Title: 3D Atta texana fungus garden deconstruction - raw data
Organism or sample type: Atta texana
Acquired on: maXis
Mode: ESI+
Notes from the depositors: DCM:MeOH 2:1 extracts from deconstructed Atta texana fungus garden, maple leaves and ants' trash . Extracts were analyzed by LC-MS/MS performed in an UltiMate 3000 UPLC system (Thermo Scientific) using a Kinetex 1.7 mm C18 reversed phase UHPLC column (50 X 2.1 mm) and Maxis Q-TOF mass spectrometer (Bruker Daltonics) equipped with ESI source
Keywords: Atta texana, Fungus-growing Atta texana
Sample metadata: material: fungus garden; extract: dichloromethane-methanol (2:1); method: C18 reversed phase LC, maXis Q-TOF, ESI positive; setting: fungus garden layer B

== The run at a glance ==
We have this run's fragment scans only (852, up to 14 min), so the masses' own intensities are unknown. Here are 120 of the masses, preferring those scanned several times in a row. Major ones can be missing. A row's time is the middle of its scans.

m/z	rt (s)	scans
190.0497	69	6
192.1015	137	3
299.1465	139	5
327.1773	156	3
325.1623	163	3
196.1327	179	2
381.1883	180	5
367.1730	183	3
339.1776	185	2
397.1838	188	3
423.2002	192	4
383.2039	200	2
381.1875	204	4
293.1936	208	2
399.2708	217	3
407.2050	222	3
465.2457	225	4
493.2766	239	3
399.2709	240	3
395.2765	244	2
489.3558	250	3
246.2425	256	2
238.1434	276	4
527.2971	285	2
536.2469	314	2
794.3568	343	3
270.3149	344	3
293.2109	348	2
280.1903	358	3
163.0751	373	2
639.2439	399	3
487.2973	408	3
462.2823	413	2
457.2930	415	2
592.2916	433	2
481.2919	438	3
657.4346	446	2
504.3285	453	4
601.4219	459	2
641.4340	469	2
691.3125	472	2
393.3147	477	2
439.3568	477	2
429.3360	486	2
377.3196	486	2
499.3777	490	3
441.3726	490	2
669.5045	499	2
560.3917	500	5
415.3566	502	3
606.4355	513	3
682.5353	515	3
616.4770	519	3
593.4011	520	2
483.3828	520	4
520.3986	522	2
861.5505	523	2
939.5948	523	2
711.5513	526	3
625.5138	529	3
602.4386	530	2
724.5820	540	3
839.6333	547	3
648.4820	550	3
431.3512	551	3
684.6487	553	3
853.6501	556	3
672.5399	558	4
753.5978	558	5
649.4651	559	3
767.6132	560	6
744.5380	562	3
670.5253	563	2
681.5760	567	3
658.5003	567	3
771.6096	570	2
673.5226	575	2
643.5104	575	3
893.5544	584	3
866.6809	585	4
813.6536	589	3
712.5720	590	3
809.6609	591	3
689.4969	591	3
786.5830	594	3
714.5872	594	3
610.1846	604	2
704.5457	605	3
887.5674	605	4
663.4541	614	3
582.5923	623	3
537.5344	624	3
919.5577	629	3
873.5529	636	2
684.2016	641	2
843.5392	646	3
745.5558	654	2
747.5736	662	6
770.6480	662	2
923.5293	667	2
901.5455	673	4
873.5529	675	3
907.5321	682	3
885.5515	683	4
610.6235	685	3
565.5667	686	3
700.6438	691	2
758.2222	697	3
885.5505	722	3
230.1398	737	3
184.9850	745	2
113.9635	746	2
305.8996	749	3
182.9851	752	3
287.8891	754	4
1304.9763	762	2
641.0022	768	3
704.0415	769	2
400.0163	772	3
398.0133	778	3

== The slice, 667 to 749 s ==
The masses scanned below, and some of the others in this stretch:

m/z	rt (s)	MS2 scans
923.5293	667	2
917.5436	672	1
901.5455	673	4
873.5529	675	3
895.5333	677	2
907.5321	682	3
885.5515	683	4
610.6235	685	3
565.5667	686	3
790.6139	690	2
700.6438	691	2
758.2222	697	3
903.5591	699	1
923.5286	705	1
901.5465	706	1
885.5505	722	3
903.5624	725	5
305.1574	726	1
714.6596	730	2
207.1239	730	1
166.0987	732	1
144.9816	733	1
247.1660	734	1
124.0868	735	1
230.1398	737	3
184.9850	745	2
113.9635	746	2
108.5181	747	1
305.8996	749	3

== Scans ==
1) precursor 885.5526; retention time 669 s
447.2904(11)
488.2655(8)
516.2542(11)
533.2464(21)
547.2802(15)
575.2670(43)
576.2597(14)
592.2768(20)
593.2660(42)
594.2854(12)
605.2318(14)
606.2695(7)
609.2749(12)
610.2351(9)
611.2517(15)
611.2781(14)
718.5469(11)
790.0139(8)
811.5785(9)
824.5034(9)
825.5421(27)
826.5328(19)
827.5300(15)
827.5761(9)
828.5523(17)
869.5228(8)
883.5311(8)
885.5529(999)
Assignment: Tentative composition C55H73N4O6+. Class: Tetrapyrroles and derivatives.
Structure candidates for C55H72N4O6 [M+H]+, most likely first:
- CCC1c2cc3[nH]c4c(c3C)C(=O)C(C(=O)OC)=c4c3nc(cc4[nH]c(cc(n2)C1C)c(=C(C)O)c4C)C(C)C3CCC(=O)OCC=C(C)CCCC(C)CCC=C(C)CCC=C(C)C (0.19)
- CC=C1c2cc3[nH]c4c(c3C)C(=O)C(C(=O)OC)=c4c3nc(cc4[nH]c(cc(n2)C1C)c(=C(C)O)c4C)C(C)C3CCC(=O)OCC=C(C)CCCC(C)CCCC(C)CCC=C(C)C (0.14)
- CC=C1c2cc3[nH]c4c(c5nc(cc6[nH]c(cc(n2)C1C)c(C(C)=O)c6C)C(C)C5CCC(=O)OCC=C(C)CCCC(C)CCCC(C)CCC=C(C)C)C(C(=O)OC)=C(O)c4c3C (0.09)
- CCC1c2cc3[nH]c4c(c5nc(cc6[nH]c(cc(n2)C1C)c(C(C)=O)c6C)C(C)C5CCC(=O)OCC=C(C)CCCC(C)CCC=C(C)CCC=C(C)C)C(C(=O)OC)=C(O)c4c3C (0.08)
- none of these (0.50)
Annotated peaks:
- 447.2904 = C30H39O3+
- 488.2655 = C30H36N2O4+•
- 516.2542 = C35H34NO3+
- 547.2802 = C32H39N2O6+
- 575.2670 = C35H35N4O4+
- 576.2597 = C36H36N2O5+•
- 593.2660 = C36H37N2O6+
- 594.2854 = C37H40NO6+
- 606.2695 = C37H38N2O6+•
- 611.2781 = C41H39O5+
- 824.5034 = C53H66N3O5+ (loss of C2H7NO)
- 825.5421 = C54H71N3O4+•
- 828.5523 = C53H72N4O4+•
- 869.5228 = C54H69N4O6+ (loss of CH4)
- 885.5529 = precursor

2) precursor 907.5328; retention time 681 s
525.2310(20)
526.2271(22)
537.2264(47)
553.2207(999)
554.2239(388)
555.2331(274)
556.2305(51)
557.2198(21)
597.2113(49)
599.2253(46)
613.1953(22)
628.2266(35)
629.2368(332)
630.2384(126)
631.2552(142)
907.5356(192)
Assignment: Tentative composition C55H72N4NaO6+.
Structure candidates for C55H72N4O6 [M+Na]+, most likely first:
- Pheophytin-b, C=Cc1c(C)c2cc3nc(c4c5[nH]c(cc6nc(cc1[nH]2)C(C=O)=C6CC)c(C)c5C(=O)C4C(=O)OC)C(CCC(=O)OCC=C(C)CCCC(C)CCCC(C)CCCC(C)C)C3C (0.12)
- none of these (0.88)
Annotated peaks:
- 597.2113 = C34H30N4NaO5+
- 907.5356 = precursor

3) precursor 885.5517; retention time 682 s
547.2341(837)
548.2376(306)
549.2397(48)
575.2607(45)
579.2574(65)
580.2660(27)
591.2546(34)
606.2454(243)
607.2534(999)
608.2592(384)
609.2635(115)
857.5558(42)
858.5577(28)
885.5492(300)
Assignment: Likely formula C55H72N4O6 ([M+H]+, ion C55H73N4O6+).
Annotated peaks:
- 547.2341 = C33H31N4O4+
- 579.2574 = C34H35N4O5+
- 606.2454 = C35H34N4O6+•
- 607.2534 = C35H35N4O6+
- 857.5558 = C54H73N4O5+ (loss of CO)
- 885.5492 = precursor

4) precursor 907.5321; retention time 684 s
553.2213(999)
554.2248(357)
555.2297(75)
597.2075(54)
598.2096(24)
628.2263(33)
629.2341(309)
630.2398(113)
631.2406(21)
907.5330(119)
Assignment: Appears at about the same time as scan 3, and the two masses fit one molecule, C55H72N4O6, as [M+H]+ there and [M+Na]+ here. So this ion is probably C55H72N4NaO6+.
Structure candidates for C55H72N4O6 [M+Na]+, most likely first:
- Pheophytin-b, C=Cc1c(C)c2cc3nc(c4c5[nH]c(cc6nc(cc1[nH]2)C(C=O)=C6CC)c(C)c5C(=O)C4C(=O)OC)C(CCC(=O)OCC=C(C)CCCC(C)CCCC(C)CCCC(C)C)C3C (0.13)
- none of these (0.87)
Annotated peaks:
- 597.2075 = C34H30N4NaO5+
- 629.2341 = C35H34N4NaO6+
- 907.5330 = precursor

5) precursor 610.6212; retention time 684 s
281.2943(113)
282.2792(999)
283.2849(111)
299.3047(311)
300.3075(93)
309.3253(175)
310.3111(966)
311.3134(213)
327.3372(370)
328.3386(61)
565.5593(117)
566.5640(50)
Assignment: Ranked ion formulas (unconfirmed): C38H80N3O2+ 0.10.

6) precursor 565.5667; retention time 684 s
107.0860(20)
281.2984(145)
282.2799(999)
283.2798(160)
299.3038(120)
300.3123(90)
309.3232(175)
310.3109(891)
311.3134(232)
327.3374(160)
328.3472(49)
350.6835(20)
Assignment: [M+H]+ of C36H72N2O2; probably N-[2-(hexadecanoylamino)ethyl]octadecanamide, CCCCCCCCCCCCCCCCCC(=O)NCCNC(=O)CCCCCCCCCCCCCCC or a near isomer.
Annotated peaks:
- 282.2799 = C18H36NO+
- 310.3109 = C20H40NO+
- 327.3374 = C20H43N2O+

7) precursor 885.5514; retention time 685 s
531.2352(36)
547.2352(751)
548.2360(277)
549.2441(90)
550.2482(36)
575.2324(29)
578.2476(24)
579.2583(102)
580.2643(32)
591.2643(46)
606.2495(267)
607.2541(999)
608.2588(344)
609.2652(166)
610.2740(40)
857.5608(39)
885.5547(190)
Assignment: Likely formula C55H72N4O6 ([M+H]+, ion C55H73N4O6+).
Annotated peaks:
- 547.2352 = C33H31N4O4+
- 579.2583 = C34H35N4O5+
- 606.2495 = C35H34N4O6+•
- 607.2541 = C35H35N4O6+
- 885.5547 = precursor

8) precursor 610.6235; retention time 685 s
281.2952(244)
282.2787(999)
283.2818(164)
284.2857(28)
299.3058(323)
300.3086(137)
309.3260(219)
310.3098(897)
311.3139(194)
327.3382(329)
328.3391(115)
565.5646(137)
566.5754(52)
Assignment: Precursor loses C2H7N to 565.5646. Ranked ion formulas (unconfirmed): C38H80N3O2+ 0.81. If right, neutral C38H79N3O2, [M+H]+. If C38H80N3O2+: peaks explained: 565.5646 C36H73N2O2+, 327.3382 C20H43N2O+, 310.3098 C20H40NO+, 309.3260 C20H41N2+, 299.3058 C18H39N2O+, 282.2787 C18H36NO+, 281.2952 C18H37N2+.

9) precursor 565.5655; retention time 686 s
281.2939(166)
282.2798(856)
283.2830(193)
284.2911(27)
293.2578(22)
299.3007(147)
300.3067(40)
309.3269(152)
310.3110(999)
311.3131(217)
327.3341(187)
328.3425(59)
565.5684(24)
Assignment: [M+H]+ of C36H72N2O2; probably N-[2-(hexadecanoylamino)ethyl]octadecanamide, CCCCCCCCCCCCCCCCCC(=O)NCCNC(=O)CCCCCCCCCCCCCCC or a near isomer.
Annotated peaks:
- 281.2939 = C18H37N2+
- 282.2798 = C18H36NO+
- 309.3269 = C20H41N2+
- 310.3110 = C20H40NO+
- 565.5684 = precursor

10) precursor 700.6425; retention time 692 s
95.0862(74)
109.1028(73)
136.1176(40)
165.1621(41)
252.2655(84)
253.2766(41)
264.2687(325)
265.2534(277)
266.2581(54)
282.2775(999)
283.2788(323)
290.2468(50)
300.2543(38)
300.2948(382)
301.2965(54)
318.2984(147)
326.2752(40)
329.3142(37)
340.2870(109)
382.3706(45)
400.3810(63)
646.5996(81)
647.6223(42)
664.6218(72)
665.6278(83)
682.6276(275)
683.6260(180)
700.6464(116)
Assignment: A weak lead: Cer 42:0;O5, C42H85NO6, [M+H]+.
Annotated peaks:
- 95.0862 = C7H11+
- 264.2687 = C18H34N+
- 265.2534 = C18H33O+
- 282.2775 = C18H36NO+
- 290.2468 = C19H32NO+
- 318.2984 = C18H40NO3+
- 646.5996 = C38H80NO6+ (loss of C4H6)
- 664.6218 = C42H82NO4+ (loss of 2 H2O)
- 700.6464 = precursor

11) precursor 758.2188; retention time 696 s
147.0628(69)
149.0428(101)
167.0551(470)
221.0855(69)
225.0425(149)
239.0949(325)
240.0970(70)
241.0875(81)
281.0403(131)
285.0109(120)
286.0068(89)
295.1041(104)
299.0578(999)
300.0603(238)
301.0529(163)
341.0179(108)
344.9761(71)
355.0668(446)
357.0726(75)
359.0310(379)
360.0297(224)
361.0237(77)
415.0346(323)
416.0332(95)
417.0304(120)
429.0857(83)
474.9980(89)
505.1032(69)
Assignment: Reads as siloxane background ion.

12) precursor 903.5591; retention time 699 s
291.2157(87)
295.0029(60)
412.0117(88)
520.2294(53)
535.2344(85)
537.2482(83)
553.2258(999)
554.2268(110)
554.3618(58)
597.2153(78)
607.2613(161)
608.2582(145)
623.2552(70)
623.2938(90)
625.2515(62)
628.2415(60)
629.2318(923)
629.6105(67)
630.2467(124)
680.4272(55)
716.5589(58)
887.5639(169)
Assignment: Tentative composition C55H75N4O7+. A better scan would help confirm this.

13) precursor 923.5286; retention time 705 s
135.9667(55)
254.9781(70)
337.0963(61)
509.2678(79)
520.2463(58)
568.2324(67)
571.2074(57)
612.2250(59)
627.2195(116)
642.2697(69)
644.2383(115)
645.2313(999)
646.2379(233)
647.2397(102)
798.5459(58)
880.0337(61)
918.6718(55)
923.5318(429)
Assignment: Likely formula C55H72N4O7 ([M+Na]+, ion C55H72N4NaO7+).
Annotated peaks:
- 337.0963 = C22H13N2O2+
- 571.2074 = C35H32NaO6+
- 627.2195 = C35H32N4NaO6+
- 646.2379 = C35H35N4NaO7+•
- 798.5459 = C54H72NO4+
- 923.5318 = precursor

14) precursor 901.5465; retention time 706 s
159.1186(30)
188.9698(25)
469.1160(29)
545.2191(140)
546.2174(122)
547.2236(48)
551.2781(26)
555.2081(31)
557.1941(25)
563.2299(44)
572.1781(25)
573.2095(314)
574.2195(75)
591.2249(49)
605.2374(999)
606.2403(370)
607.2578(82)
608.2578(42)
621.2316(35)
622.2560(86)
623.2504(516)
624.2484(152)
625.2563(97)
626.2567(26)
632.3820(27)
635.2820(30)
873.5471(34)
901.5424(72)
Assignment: Comes out with scan 13, and together they fit one molecule, C55H72N4O7, as [M+Na]+ there and [M+H]+ here. Tentatively C=Cc1c(C)c2cc3nc(c4c5[nH]c(cc6nc(cc1[nH]2)C(C=O)=C6CC)c(C)c5C(=O)C4(O)C(=O)OC)C(CCC(=O)OCC=C(C)CCCC(C)CCCC(C)CCCC(C)C)C3C or a related isomer (C55H72N4O7, [M+H]+). Class: Tetrapyrroles and derivatives.
Annotated peaks:
- 545.2191 = C33H29N4O4+
- 563.2299 = C33H31N4O5+
- 574.2195 = C36H32NO6+
- 591.2249 = C34H31N4O6+
- 605.2374 = C35H33N4O6+
- 607.2578 = C35H35N4O6+
- 622.2560 = C36H36N3O7+
- 623.2504 = C35H35N4O7+
- 901.5424 = precursor

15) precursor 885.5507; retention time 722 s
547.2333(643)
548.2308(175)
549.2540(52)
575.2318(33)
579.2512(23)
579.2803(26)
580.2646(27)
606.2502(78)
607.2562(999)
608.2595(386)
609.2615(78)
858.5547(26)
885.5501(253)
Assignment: Likely formula C55H72N4O6 ([M+H]+, ion C55H73N4O6+). Class: Tetrapyrroles and derivatives.
Annotated peaks:
- 547.2333 = C33H31N4O4+
- 548.2308 = C34H32N2O5+•
- 607.2562 = C35H35N4O6+
- 885.5501 = precursor

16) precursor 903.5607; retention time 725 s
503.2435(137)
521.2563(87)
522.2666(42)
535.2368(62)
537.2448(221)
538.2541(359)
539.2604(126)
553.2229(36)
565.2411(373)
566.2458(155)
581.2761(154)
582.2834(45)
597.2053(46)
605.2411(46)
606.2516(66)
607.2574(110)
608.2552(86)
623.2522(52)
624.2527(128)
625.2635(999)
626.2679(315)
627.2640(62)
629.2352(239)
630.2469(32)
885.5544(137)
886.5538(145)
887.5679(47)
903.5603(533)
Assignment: Likely formula C55H74N4O7 ([M+H]+, ion C55H75N4O7+). A better scan would help confirm this.
Structure candidates for C55H74N4O7 [M+H]+, most likely first:
- C=Cc1c(C)c2cc3nc(c4c5nc(cc6[nH]c(cc1[nH]2)c(C)c6CC)C(C)=C5C(=O)OC4(O)C(=O)OC)C(CCC(=O)OCC=C(C)CCCC(C)CCCC(C)CCCC(C)C)C3C (0.38)
- none of these (0.62)
Annotated peaks:
- 521.2563 = C32H33N4O3+
- 537.2448 = C29H35N3O7+•
- 538.2541 = C29H36N3O7+
- 565.2411 = C33H33N4O5+
- 581.2761 = C34H37N4O5+
- 582.2834 = C36H40NO6+
- 605.2411 = C35H33N4O6+
- 607.2574 = C35H35N4O6+
- 623.2522 = C35H35N4O7+
- 625.2635 = C35H37N4O7+
- 885.5544 = C55H73N4O6+ (loss of H2O)
- 903.5603 = precursor

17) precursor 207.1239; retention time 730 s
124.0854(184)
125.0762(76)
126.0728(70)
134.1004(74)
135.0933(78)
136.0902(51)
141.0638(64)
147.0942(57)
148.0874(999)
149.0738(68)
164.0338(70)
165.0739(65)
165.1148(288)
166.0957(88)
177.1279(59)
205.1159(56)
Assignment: Likely formula C10H14N4O ([M+H]+, ion C10H15N4O+). A better scan would help confirm this.
Annotated peaks:
- 148.0874 = C8H10N3+ (loss of C2H5NO)

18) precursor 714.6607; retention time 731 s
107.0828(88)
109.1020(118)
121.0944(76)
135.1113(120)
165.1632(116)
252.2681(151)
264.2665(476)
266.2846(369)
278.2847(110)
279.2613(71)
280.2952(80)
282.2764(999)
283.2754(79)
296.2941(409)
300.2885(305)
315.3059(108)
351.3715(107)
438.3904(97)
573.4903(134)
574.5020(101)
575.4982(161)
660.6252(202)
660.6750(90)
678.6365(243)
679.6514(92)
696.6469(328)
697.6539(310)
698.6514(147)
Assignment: Ion formula C43H88NO6+; adduct and structure open. A better scan would help confirm this.
Annotated peaks:
- 109.1020 = C8H13+
- 165.1632 = C12H21+
- 252.2681 = C17H34N+
- 266.2846 = C18H36N+
- 278.2847 = C19H36N+
- 296.2941 = C19H38NO+
- 300.2885 = C18H38NO2+
- 315.3059 = C23H39+
- 574.5020 = C33H68NO6+
- 660.6252 = C43H82NO3+ (loss of 3 H2O)
- 678.6365 = C43H84NO4+ (loss of 2 H2O)
- 696.6469 = C43H86NO5+ (loss of H2O)

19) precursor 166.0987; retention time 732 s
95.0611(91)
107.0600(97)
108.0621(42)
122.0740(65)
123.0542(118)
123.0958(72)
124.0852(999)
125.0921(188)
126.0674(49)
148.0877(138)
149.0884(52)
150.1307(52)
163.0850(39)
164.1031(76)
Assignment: Precursor loses H2O to 148.0877. Low-mass fragments fit 107.0600 C6H7N2+, 95.0611 C5H7N2+.

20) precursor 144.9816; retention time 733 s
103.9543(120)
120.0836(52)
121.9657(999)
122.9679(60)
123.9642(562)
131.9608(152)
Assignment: Reads as inorganic or metal-containing ion.

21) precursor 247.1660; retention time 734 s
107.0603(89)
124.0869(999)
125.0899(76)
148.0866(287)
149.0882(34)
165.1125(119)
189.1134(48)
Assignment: Tentative composition C12H19N6+.
Annotated peaks:
- 107.0603 = C6H7N2+
- 124.0869 = C6H10N3+
- 148.0866 = C8H10N3+ (loss of C4H9N3)
- 165.1125 = C8H13N4+ (loss of C4H6N2)
- 189.1134 = C10H13N4+ (loss of C2H6N2)

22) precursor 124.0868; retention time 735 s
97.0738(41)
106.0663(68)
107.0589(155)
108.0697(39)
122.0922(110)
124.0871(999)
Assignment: Likely formula C6H9N3 ([M+H]+, ion C6H10N3+).

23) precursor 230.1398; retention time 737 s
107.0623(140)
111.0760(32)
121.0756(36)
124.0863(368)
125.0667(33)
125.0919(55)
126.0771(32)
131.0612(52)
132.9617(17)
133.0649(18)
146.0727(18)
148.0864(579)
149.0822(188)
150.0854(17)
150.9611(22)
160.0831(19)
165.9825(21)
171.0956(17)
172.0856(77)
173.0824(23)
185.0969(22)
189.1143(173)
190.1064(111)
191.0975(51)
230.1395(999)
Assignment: Ion formula C12H16N5+; adduct and structure open. A better scan would help confirm this.
Annotated peaks:
- 121.0756 = C7H9N2+
- 124.0863 = C6H10N3+
- 131.0612 = C8H7N2+ (loss of C4H9N3)
- 148.0864 = C8H10N3+ (loss of C4H6N2)
- 149.0822 = C7H9N4+ (loss of C5H7N)
- 173.0824 = C9H9N4+ (loss of C3H7N)
- 189.1143 = C10H13N4+ (loss of C2H3N)
- 230.1395 = precursor

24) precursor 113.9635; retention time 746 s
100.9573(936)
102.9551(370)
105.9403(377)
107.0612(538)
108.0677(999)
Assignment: Reads as inorganic or metal-containing ion. A better scan would help confirm this.

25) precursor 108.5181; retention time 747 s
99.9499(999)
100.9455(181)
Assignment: Reads as inorganic or metal-containing ion. A better scan would help confirm this.

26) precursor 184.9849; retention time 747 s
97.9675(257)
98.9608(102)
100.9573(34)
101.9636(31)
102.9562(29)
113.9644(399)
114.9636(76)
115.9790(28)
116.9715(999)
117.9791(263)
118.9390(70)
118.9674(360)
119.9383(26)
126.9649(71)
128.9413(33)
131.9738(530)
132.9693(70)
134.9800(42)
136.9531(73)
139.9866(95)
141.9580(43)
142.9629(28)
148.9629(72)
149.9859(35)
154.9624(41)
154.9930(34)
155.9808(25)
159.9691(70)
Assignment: Reads as inorganic or metal-containing ion.

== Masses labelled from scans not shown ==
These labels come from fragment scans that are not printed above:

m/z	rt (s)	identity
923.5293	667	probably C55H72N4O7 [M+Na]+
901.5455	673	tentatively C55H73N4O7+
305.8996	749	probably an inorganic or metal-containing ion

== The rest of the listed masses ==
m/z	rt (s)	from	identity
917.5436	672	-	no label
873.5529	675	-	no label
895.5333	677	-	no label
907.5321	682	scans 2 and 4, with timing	probably [M+Na]+ of the molecule that gives 885.5515 (C55H72N4O6)
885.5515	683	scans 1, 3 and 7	probably C55H72N4O6 [M+H]+
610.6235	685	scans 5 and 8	no label
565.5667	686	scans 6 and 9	likely N-[2-(hexadecanoylamino)ethyl]octadecanamide or an isomer, C36H72N2O2 [M+H]+, usually a lab contaminant
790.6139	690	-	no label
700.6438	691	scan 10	tentatively Cer 42:0;O5, C42H85NO6 [M+H]+
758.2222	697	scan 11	probably a siloxane background ion
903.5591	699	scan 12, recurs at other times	tentatively C55H75N4O7+ (perhaps background, or a peak's tail)
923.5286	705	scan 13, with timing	probably [M+Na]+ of the molecule that gives 901.5465 (C55H72N4O7)
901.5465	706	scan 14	tentatively C=Cc1c(C)c2cc3nc(c4c5[nH]c(cc6nc(cc1[nH]2)C(C=O)=C6CC)c(C)c5C(=O)C4(O)C(=O)OC)C(CCC(=O)OCC=C(C)CCCC(C)CCCC(C)CCCC(C)C)C3C or an isomer, C55H72N4O7 [M+H]+
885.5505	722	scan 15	probably C55H72N4O6 [M+H]+
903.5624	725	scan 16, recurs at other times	probably C55H74N4O7 [M+H]+ (perhaps background, or a peak's tail)
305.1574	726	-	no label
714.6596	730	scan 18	probably C43H88NO6+
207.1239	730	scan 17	probably C10H14N4O [M+H]+
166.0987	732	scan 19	no label
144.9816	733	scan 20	probably an inorganic or metal-containing ion
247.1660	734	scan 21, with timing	probably [2M+H]+ of the molecule that gives 124.0868 (C6H9N3)
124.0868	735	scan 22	probably C6H9N3 [M+H]+
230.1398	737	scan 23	probably C12H16N5+
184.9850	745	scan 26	probably an inorganic or metal-containing ion
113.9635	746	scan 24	probably an inorganic or metal-containing ion
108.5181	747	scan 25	probably an inorganic or metal-containing ion

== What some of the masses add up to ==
- At 683 s, 2 masses probably come from one molecule, C55H72N4O6: 885.5515 [M+H]+ and 907.5321 [M+Na]+.
- At 706 s, 2 masses probably come from one molecule, tentatively C=Cc1c(C)c2cc3nc(c4c5[nH]c(cc6nc(cc1[nH]2)C(C=O)=C6CC)c(C)c5C(=O)C4(O)C(=O)OC)C(CCC(=O)OCC=C(C)CCCC(C)CCCC(C)CCCC(C)C)C3C or an isomer (C55H72N4O7): 901.5465 [M+H]+ and 923.5286 [M+Na]+.
- At 735 s, 2 masses probably come from one molecule, C6H9N3: 124.0868 [M+H]+ and 247.1660 [2M+H]+.